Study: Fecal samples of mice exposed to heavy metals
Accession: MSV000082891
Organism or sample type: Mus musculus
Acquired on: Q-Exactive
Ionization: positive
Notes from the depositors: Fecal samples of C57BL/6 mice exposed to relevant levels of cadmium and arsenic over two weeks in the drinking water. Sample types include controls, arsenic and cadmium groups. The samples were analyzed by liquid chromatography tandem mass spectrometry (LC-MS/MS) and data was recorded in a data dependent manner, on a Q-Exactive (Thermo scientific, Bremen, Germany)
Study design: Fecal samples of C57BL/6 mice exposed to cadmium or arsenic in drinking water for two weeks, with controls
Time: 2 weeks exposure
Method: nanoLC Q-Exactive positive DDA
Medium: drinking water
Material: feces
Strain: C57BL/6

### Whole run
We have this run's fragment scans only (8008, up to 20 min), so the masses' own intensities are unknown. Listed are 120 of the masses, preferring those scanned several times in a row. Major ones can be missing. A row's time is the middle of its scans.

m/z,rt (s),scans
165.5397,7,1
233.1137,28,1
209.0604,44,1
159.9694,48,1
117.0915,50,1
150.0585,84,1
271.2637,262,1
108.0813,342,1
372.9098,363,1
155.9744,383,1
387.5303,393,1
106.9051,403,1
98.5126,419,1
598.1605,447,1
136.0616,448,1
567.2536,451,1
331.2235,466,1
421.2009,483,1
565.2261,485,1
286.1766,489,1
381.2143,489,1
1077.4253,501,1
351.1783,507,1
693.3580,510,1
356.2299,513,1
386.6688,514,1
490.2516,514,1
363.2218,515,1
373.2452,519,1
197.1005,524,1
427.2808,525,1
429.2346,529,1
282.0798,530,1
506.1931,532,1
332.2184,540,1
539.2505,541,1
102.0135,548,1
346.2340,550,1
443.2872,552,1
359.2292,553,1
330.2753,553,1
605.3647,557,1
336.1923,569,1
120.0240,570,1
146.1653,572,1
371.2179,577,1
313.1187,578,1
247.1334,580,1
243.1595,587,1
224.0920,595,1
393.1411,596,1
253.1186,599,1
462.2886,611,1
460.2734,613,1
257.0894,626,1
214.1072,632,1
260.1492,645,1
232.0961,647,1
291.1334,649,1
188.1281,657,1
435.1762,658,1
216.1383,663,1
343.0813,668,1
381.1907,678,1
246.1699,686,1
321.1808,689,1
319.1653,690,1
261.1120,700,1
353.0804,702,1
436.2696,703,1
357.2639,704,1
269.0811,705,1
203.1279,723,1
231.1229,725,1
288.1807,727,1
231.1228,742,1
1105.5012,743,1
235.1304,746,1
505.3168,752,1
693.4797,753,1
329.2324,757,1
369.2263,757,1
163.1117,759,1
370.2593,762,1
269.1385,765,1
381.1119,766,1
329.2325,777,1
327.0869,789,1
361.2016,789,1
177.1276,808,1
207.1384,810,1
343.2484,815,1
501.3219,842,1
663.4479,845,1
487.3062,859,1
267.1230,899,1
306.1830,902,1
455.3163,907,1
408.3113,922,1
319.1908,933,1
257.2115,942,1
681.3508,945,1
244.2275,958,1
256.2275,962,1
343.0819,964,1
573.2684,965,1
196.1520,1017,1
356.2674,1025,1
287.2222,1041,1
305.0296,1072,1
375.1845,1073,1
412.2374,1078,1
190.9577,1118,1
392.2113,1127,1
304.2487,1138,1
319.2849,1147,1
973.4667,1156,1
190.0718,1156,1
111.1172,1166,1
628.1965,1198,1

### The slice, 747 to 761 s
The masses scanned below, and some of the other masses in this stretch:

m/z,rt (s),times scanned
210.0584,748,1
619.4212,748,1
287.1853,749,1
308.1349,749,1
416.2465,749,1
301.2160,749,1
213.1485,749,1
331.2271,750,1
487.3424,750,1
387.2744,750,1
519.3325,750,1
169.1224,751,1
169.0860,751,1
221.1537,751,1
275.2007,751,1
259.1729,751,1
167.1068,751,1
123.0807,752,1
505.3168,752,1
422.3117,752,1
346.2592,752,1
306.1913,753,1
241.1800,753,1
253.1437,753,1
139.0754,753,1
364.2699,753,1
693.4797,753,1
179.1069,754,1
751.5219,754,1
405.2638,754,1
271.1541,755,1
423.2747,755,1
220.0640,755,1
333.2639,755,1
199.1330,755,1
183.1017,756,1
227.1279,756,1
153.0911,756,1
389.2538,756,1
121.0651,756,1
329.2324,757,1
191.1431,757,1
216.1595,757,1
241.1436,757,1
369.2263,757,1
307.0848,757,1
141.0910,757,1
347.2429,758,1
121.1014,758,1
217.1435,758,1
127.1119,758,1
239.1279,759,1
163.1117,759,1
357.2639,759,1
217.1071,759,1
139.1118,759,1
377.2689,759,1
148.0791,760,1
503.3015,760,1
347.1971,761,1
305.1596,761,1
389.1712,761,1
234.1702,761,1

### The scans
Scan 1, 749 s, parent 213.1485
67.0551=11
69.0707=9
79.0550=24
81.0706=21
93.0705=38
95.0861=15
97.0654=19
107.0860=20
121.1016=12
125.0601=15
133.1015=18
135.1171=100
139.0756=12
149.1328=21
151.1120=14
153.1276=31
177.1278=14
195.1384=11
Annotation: Composition C12H21O3+; not identified further. Estimated probability 1.00.
Peak formulas, by exact mass: 67.0551 C5H7+; 69.0707 C5H9+; 79.0550 C6H7+; 81.0706 C6H9+; 93.0705 C7H9+; 95.0861 C7H11+; 97.0654 C6H9O+; 107.0860 C8H11+; 121.1016 C9H13+; 125.0601 C7H9O2+; 133.1015 C10H13+; 135.1171 C10H15+; 139.0756 C8H11O2+; 149.1328 C11H17+; 151.1120 C10H15O+; 153.1276 C10H17O+; 177.1278 C12H17O+; 195.1384 C12H19O2+

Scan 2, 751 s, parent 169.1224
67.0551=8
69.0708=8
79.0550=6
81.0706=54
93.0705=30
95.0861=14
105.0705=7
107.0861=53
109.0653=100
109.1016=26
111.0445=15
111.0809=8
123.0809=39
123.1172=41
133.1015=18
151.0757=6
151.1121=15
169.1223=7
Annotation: Composition C10H17O2+; not identified further. Estimated probability 1.00.
Peak formulas, by exact mass: 67.0551 C5H7+; 69.0708 C5H9+; 79.0550 C6H7+; 81.0706 C6H9+; 93.0705 C7H9+; 95.0861 C7H11+; 105.0705 C8H9+; 107.0861 C8H11+; 109.0653 C7H9O+; 109.1016 C8H13+; 111.0445 C6H7O2+; 111.0809 C7H11O+; 123.0809 C8H11O+; 123.1172 C9H15+; 133.1015 C10H13+; 151.1121 C10H15O+; 169.1223 C10H17O2+ precursor

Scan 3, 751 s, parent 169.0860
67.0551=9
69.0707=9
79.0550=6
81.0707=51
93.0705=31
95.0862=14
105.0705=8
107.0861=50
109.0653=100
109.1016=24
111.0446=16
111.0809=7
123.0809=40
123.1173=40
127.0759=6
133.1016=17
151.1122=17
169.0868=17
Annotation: Composition C9H13O3+; not identified further. Estimated probability 0.99.
Peak formulas, by exact mass: 67.0551 C5H7+; 69.0707 C5H9+; 79.0550 C6H7+; 81.0707 C6H9+; 93.0705 C7H9+; 95.0862 C7H11+; 105.0705 C8H9+; 107.0861 C8H11+; 109.0653 C7H9O+; 111.0446 C6H7O2+; 111.0809 C7H11O+; 123.0809 C8H11O+; 127.0759 C7H11O2+; 169.0868 C9H13O3+ precursor

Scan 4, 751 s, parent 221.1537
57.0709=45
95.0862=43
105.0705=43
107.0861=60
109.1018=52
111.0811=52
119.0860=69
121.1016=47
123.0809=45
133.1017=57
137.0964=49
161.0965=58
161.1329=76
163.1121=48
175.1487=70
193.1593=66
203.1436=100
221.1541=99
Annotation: Composition C14H21O2+; not identified further. Estimated probability 1.00.
Peak formulas, by exact mass: 57.0709 C4H9+; 95.0862 C7H11+; 105.0705 C8H9+; 107.0861 C8H11+; 109.1018 C8H13+; 111.0811 C7H11O+; 119.0860 C9H11+; 121.1016 C9H13+; 123.0809 C8H11O+; 133.1017 C10H13+; 137.0964 C9H13O+; 161.0965 C11H13O+; 161.1329 C12H17+; 163.1121 C11H15O+; 175.1487 C13H19+; 193.1593 C13H21O+; 203.1436 C14H19O+; 221.1541 C14H21O2+ precursor

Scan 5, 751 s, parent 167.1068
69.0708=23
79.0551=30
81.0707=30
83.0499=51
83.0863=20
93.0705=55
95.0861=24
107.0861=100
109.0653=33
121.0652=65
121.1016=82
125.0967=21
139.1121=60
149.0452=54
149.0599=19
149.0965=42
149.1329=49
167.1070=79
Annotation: C10H15O2+; most likely C10H14O2 as [M+H]+. No structure assigned. Estimated probability 0.80.
Peak formulas, by exact mass: 69.0708 C5H9+; 79.0551 C6H7+; 81.0707 C6H9+; 83.0499 C5H7O+; 83.0863 C6H11+; 93.0705 C7H9+; 95.0861 C7H11+; 107.0861 C8H11+; 109.0653 C7H9O+; 121.0652 C8H9O+; 121.1016 C9H13+; 125.0967 C8H13O+; 139.1121 C9H15O+; 149.0965 C10H13O+; 167.1070 C10H15O2+ precursor

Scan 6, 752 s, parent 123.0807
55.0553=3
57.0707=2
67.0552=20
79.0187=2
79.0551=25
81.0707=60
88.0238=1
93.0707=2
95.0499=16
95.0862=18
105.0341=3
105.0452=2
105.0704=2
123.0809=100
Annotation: Composition C8H11O+; not identified further. Estimated probability 1.00.
Peak formulas, by exact mass: 55.0553 C4H7+; 67.0552 C5H7+; 79.0187 C5H3O+; 79.0551 C6H7+; 81.0707 C6H9+; 95.0499 C6H7O+; 95.0862 C7H11+; 123.0809 C8H11O+ precursor

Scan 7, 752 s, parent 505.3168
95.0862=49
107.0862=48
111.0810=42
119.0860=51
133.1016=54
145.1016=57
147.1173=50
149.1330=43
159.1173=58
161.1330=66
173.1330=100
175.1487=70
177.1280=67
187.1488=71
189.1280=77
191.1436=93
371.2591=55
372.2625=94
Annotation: C29H45O7+; most likely C29H44O7 as [M+H]+. No structure assigned. Estimated probability 0.95.
Peak formulas, by exact mass: 95.0862 C7H11+; 107.0862 C8H11+; 111.0810 C7H11O+; 119.0860 C9H11+; 133.1016 C10H13+; 145.1016 C11H13+; 147.1173 C11H15+; 149.1330 C11H17+; 159.1173 C12H15+; 161.1330 C12H17+; 173.1330 C13H17+; 175.1487 C13H19+; 177.1280 C12H17O+; 187.1488 C14H19+; 189.1280 C13H17O+; 191.1436 C13H19O+; 371.2591 C24H35O3+

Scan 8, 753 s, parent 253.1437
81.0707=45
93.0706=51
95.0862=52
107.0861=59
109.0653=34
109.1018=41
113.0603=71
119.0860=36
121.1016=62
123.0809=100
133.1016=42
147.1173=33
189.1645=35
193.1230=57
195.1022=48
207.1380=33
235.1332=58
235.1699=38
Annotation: Composition C14H21O4+; not identified further. Estimated probability 0.99.
Peak formulas, by exact mass: 81.0707 C6H9+; 93.0706 C7H9+; 95.0862 C7H11+; 107.0861 C8H11+; 109.0653 C7H9O+; 109.1018 C8H13+; 113.0603 C6H9O2+; 119.0860 C9H11+; 121.1016 C9H13+; 123.0809 C8H11O+; 133.1016 C10H13+; 147.1173 C11H15+; 193.1230 C12H17O2+; 195.1022 C11H15O3+; 207.1380 C13H19O2+; 235.1332 C14H19O3+

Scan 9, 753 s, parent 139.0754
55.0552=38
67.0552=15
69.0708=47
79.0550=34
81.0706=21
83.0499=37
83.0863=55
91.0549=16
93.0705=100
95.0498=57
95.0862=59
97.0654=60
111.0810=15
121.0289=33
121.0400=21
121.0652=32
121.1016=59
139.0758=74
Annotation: C8H11O2+; most likely C8H10O2 as [M+H]+. No structure assigned. Estimated probability 0.96.
Peak formulas, by exact mass: 55.0552 C4H7+; 67.0552 C5H7+; 69.0708 C5H9+; 79.0550 C6H7+; 81.0706 C6H9+; 83.0499 C5H7O+; 83.0863 C6H11+; 91.0549 C7H7+; 93.0705 C7H9+; 95.0498 C6H7O+; 95.0862 C7H11+; 97.0654 C6H9O+; 111.0810 C7H11O+; 121.0652 C8H9O+; 139.0758 C8H11O2+ precursor

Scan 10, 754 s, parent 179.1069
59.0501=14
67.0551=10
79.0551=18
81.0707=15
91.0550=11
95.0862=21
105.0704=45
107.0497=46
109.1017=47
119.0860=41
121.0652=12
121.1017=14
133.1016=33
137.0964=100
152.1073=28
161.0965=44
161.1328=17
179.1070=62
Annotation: Composition C11H15O2+; not identified further. Estimated probability 1.00. Likely class: Organooxygen compounds.
Peak formulas, by exact mass: 59.0501 C3H7O+; 67.0551 C5H7+; 79.0551 C6H7+; 81.0707 C6H9+; 91.0550 C7H7+; 95.0862 C7H11+; 105.0704 C8H9+; 107.0497 C7H7O+; 109.1017 C8H13+; 119.0860 C9H11+; 121.0652 C8H9O+; 121.1017 C9H13+; 133.1016 C10H13+; 137.0964 C9H13O+; 161.0965 C11H13O+; 179.1070 C11H15O2+ precursor

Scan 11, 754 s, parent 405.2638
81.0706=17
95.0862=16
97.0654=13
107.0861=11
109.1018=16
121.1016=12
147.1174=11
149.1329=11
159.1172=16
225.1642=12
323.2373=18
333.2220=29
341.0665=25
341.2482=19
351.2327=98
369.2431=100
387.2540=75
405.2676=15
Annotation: Composition C24H37O5+; not identified further. Estimated probability 1.00.
Peak formulas, by exact mass: 81.0706 C6H9+; 95.0862 C7H11+; 97.0654 C6H9O+; 107.0861 C8H11+; 109.1018 C8H13+; 121.1016 C9H13+; 147.1174 C11H15+; 149.1329 C11H17+; 159.1172 C12H15+; 225.1642 C17H21+; 323.2373 C23H31O+; 333.2220 C24H29O+; 341.2482 C23H33O2+; 351.2327 C24H31O2+; 369.2431 C24H33O3+; 387.2540 C24H35O4+; 405.2676 C24H37O5+ precursor

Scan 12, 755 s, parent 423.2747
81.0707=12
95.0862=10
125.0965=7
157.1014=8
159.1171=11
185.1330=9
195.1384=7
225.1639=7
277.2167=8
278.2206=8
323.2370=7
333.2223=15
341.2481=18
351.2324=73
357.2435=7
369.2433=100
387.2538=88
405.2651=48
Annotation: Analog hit: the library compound | CC(CCC(=O)O)C1CCC2C3C(=O)C(O)C4CC(O)CCC4(C)C3CCC12C | [M+H]+ | delta +15.9949 | +O. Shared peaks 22, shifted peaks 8. So [M+H]+ of C24H38O6. The scaffold is a hypothesis.
Peak formulas, by exact mass: 81.0707 C6H9+; 95.0862 C7H11+; 125.0965 C8H13O+; 157.1014 C12H13+; 159.1171 C12H15+; 185.1330 C14H17+; 195.1384 C12H19O2+; 225.1639 C17H21+; 323.2370 C23H31O+; 333.2223 C24H29O+; 341.2481 C23H33O2+; 351.2324 C24H31O2+; 369.2433 C24H33O3+; 387.2538 C24H35O4+; 405.2651 C24H37O5+

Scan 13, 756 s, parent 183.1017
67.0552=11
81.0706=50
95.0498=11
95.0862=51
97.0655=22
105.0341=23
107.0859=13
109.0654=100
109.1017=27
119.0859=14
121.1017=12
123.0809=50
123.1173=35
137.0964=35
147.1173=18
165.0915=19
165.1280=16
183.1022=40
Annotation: Composition C10H15O3+; not identified further. Estimated probability 0.99.
Peak formulas, by exact mass: 67.0552 C5H7+; 81.0706 C6H9+; 95.0498 C6H7O+; 95.0862 C7H11+; 97.0655 C6H9O+; 105.0341 C7H5O+; 107.0859 C8H11+; 109.0654 C7H9O+; 109.1017 C8H13+; 119.0859 C9H11+; 121.1017 C9H13+; 123.0809 C8H11O+; 137.0964 C9H13O+; 165.0915 C10H13O2+; 183.1022 C10H15O3+ precursor

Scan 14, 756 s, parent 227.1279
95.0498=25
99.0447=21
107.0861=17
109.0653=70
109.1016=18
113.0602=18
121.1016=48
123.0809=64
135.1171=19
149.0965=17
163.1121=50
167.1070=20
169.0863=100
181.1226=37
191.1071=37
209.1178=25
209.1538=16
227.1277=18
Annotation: C12H19O4+; most likely C12H18O4 as [M+H]+. No structure assigned. Estimated probability 0.83.
Peak formulas, by exact mass: 95.0498 C6H7O+; 99.0447 C5H7O2+; 107.0861 C8H11+; 109.0653 C7H9O+; 109.1016 C8H13+; 113.0602 C6H9O2+; 121.1016 C9H13+; 123.0809 C8H11O+; 135.1171 C10H15+; 149.0965 C10H13O+; 163.1121 C11H15O+; 167.1070 C10H15O2+; 169.0863 C9H13O3+; 181.1226 C11H17O2+; 191.1071 C12H15O2+; 209.1178 C12H17O3+; 227.1277 C12H19O4+ precursor

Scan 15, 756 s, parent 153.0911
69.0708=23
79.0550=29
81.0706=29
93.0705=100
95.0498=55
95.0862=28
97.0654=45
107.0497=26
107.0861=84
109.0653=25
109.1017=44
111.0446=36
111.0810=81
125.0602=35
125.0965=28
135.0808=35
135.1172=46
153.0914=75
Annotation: Composition C9H13O2+; not identified further. Estimated probability 1.00.
Peak formulas, by exact mass: 69.0708 C5H9+; 79.0550 C6H7+; 81.0706 C6H9+; 93.0705 C7H9+; 95.0498 C6H7O+; 95.0862 C7H11+; 97.0654 C6H9O+; 107.0497 C7H7O+; 107.0861 C8H11+; 109.0653 C7H9O+; 109.1017 C8H13+; 111.0446 C6H7O2+; 111.0810 C7H11O+; 125.0602 C7H9O2+; 125.0965 C8H13O+; 135.0808 C9H11O+; 153.0914 C9H13O2+ precursor

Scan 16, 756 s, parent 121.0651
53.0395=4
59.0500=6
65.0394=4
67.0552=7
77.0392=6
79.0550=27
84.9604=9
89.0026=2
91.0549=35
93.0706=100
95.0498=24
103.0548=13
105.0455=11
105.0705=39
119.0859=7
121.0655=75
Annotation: Composition C8H9O+; not identified further. Estimated probability 1.00. Likely class: Benzene and substituted derivatives.
Peak formulas, by exact mass: 67.0552 C5H7+; 77.0392 C6H5+; 79.0550 C6H7+; 91.0549 C7H7+; 93.0706 C7H9+; 95.0498 C6H7O+; 103.0548 C8H7+; 121.0655 C8H9O+ precursor

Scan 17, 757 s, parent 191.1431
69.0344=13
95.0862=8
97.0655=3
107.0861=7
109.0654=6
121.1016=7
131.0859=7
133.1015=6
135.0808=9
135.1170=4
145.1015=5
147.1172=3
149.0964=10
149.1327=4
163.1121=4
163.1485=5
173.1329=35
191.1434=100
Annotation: Composition C13H19O+; not identified further. Estimated probability 1.00.
Peak formulas, by exact mass: 69.0344 C4H5O+; 95.0862 C7H11+; 97.0655 C6H9O+; 107.0861 C8H11+; 109.0654 C7H9O+; 121.1016 C9H13+; 131.0859 C10H11+; 133.1015 C10H13+; 135.0808 C9H11O+; 135.1170 C10H15+; 145.1015 C11H13+; 147.1172 C11H15+; 149.0964 C10H13O+; 149.1327 C11H17+; 163.1121 C11H15O+; 163.1485 C12H19+; 173.1329 C13H17+; 191.1434 C13H19O+ precursor

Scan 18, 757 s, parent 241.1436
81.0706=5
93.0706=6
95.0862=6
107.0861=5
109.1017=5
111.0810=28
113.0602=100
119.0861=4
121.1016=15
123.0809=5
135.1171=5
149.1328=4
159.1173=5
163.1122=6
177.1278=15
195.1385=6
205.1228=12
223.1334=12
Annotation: C13H21O4+; most likely C13H20O4 as [M+H]+. No structure assigned. Estimated probability 0.78.
Peak formulas, by exact mass: 81.0706 C6H9+; 93.0706 C7H9+; 95.0862 C7H11+; 107.0861 C8H11+; 109.1017 C8H13+; 111.0810 C7H11O+; 113.0602 C6H9O2+; 119.0861 C9H11+; 121.1016 C9H13+; 123.0809 C8H11O+; 135.1171 C10H15+; 149.1328 C11H17+; 159.1173 C12H15+; 163.1122 C11H15O+; 177.1278 C12H17O+; 195.1385 C12H19O2+; 205.1228 C13H17O2+; 223.1334 C13H19O3+

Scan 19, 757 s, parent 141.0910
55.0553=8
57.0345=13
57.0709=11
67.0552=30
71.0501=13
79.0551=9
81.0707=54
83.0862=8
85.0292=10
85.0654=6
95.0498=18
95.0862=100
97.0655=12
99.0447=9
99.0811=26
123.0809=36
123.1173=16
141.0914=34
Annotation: Composition C8H13O2+; not identified further. Estimated probability 1.00.
Peak formulas, by exact mass: 55.0553 C4H7+; 57.0345 C3H5O+; 57.0709 C4H9+; 67.0552 C5H7+; 71.0501 C4H7O+; 79.0551 C6H7+; 81.0707 C6H9+; 83.0862 C6H11+; 85.0292 C4H5O2+; 85.0654 C5H9O+; 95.0498 C6H7O+; 95.0862 C7H11+; 97.0655 C6H9O+; 99.0447 C5H7O2+; 99.0811 C6H11O+; 123.0809 C8H11O+; 141.0914 C8H13O2+ precursor

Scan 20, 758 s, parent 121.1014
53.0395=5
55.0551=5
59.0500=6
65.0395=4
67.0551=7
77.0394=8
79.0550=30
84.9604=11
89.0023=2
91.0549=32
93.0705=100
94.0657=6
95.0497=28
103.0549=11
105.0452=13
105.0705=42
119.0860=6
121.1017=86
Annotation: Composition C9H13+; not identified further. Estimated probability 1.00.
Structure candidates for C9H14O [M+H-H2O]+, most likely first: 2-methylocta-3,5,7-trien-2-ol, C=CC=CC=CC(C)(C)O 6%; nona-3,5,7-trien-2-ol, CC=CC=CC=CC(C)O 6%; 2,6-dimethylhept-5-en-3-yn-2-ol, CC(C)=CC#CC(C)(C)O 4%; none of these 84%
Peak formulas, by exact mass: 53.0395 C4H5+; 55.0551 C4H7+; 67.0551 C5H7+; 77.0394 C6H5+; 79.0550 C6H7+; 91.0549 C7H7+; 93.0705 C7H9+; 105.0705 C8H9+; 121.1017 C9H13+ precursor

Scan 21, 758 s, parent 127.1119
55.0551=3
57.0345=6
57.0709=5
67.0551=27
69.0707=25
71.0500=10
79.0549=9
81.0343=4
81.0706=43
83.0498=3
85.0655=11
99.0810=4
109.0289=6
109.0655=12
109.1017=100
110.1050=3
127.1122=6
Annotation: C8H15O+; most likely C8H14O as [M+H]+. No structure assigned. Estimated probability 0.87.
Peak formulas, by exact mass: 57.0345 C3H5O+; 57.0709 C4H9+; 67.0551 C5H7+; 69.0707 C5H9+; 71.0500 C4H7O+; 79.0549 C6H7+; 81.0706 C6H9+; 85.0655 C5H9O+; 109.1017 C8H13+; 127.1122 C8H15O+ precursor

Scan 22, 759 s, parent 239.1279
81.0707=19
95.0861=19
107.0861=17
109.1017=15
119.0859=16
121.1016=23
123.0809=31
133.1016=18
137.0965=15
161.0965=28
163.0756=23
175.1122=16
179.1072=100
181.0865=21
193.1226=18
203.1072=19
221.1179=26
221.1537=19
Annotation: Composition C13H19O4+; not identified further. Estimated probability 1.00.
Peak formulas, by exact mass: 81.0707 C6H9+; 95.0861 C7H11+; 107.0861 C8H11+; 109.1017 C8H13+; 119.0859 C9H11+; 121.1016 C9H13+; 123.0809 C8H11O+; 133.1016 C10H13+; 137.0965 C9H13O+; 161.0965 C11H13O+; 163.0756 C10H11O2+; 175.1122 C12H15O+; 179.1072 C11H15O2+; 181.0865 C10H13O3+; 193.1226 C12H17O2+; 203.1072 C13H15O2+; 221.1179 C13H17O3+

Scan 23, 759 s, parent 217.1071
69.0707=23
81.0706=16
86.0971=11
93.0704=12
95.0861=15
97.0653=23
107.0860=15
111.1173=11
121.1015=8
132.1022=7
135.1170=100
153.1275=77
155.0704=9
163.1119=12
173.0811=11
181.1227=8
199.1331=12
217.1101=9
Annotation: Ion C10H17O5+; neutral C10H16O5, RDBE 3; structure open.
Peak formulas, by exact mass: 69.0707 C5H9+; 81.0706 C6H9+; 93.0704 C7H9+; 95.0861 C7H11+; 97.0653 C6H9O+; 107.0860 C8H11+; 111.1173 C8H15+; 121.1015 C9H13+; 155.0704 C8H11O3+; 173.0811 C8H13O4+; 217.1101 C10H17O5+ precursor

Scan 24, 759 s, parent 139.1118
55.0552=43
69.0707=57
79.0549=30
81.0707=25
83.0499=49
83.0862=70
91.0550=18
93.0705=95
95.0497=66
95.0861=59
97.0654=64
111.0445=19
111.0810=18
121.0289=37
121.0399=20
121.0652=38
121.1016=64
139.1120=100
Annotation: Composition C9H15O+; not identified further. Estimated probability 1.00.
Peak formulas, by exact mass: 55.0552 C4H7+; 69.0707 C5H9+; 79.0549 C6H7+; 81.0707 C6H9+; 83.0499 C5H7O+; 83.0862 C6H11+; 91.0550 C7H7+; 93.0705 C7H9+; 95.0497 C6H7O+; 95.0861 C7H11+; 97.0654 C6H9O+; 111.0810 C7H11O+; 121.1016 C9H13+; 139.1120 C9H15O+ precursor

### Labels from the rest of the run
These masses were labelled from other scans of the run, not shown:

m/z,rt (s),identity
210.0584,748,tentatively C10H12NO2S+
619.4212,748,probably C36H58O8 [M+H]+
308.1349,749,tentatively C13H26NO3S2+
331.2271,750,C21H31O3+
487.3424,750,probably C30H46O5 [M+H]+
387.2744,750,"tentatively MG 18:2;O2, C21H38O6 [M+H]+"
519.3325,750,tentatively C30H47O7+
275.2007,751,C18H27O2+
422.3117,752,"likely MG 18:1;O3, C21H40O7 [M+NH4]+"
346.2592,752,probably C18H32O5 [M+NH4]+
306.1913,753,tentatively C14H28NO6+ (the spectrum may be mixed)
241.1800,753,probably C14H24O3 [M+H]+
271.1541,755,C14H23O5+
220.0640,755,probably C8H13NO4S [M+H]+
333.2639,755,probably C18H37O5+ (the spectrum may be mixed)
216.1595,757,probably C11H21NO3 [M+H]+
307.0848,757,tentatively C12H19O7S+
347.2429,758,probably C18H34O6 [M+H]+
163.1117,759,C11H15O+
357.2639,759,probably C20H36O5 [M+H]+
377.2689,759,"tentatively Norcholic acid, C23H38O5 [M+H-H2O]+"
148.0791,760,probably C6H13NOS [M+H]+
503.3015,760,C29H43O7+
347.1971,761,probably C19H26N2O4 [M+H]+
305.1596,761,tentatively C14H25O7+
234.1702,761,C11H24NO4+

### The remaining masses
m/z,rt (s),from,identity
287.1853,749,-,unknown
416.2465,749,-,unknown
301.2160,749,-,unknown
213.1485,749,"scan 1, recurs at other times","C12H21O3+ (perhaps background, or a peak's tail)"
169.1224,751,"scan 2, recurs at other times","C10H17O2+ (perhaps background, or a peak's tail)"
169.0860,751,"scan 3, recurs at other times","C9H13O3+ (perhaps background, or a peak's tail)"
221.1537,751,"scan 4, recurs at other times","C14H21O2+ (perhaps background, or a peak's tail)"
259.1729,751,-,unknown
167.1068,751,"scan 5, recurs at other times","probably C10H14O2 [M+H]+ (perhaps background, or a peak's tail)"
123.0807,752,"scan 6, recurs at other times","C8H11O+ (perhaps background, or a peak's tail)"
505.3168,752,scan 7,probably C29H44O7 [M+H]+
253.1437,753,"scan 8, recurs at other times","C14H21O4+ (perhaps background, or a peak's tail)"
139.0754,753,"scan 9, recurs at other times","probably C8H10O2 [M+H]+ (perhaps background, or a peak's tail)"
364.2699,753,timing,probably [M+NH4]+ of the molecule that gives 347.2429 (C18H34O6)
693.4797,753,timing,probably [2M+H]+ of the molecule that gives 347.2429 (C18H34O6)
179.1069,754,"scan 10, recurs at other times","C11H15O2+ (perhaps background, or a peak's tail)"
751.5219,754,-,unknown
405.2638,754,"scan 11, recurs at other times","C24H37O5+ (perhaps background, or a peak's tail)"
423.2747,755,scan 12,probably C24H38O6 [M+H]+
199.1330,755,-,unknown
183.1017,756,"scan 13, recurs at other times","C10H15O3+ (perhaps background, or a peak's tail)"
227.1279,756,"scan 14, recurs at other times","probably C12H18O4 [M+H]+ (perhaps background, or a peak's tail)"
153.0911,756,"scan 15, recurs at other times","C9H13O2+ (perhaps background, or a peak's tail)"
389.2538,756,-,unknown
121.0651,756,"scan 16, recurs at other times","C8H9O+ (perhaps background, or a peak's tail)"
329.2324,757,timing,probably [M+H-H2O]+ of the molecule that gives 347.2429 (C18H34O6)
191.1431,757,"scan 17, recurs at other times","C13H19O+ (perhaps background, or a peak's tail)"
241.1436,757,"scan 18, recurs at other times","probably C13H20O4 [M+H]+ (perhaps background, or a peak's tail)"
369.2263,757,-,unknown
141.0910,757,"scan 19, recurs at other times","C8H13O2+ (perhaps background, or a peak's tail)"
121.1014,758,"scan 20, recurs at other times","C9H13+ (perhaps background, or a peak's tail)"
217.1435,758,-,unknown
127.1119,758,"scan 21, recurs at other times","probably C8H14O [M+H]+ (perhaps background, or a peak's tail)"
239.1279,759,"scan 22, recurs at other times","C13H19O4+ (perhaps background, or a peak's tail)"
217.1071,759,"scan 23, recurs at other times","C10H17O5+ (perhaps background, or a peak's tail)"
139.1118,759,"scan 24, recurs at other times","C9H15O+ (perhaps background, or a peak's tail)"
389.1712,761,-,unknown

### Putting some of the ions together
- At 758 s, 4 masses probably come from one molecule, C18H34O6: 347.2429 [M+H]+, 364.2699 [M+NH4]+, 329.2324 [M+H-H2O]+ and 693.4797 [2M+H]+.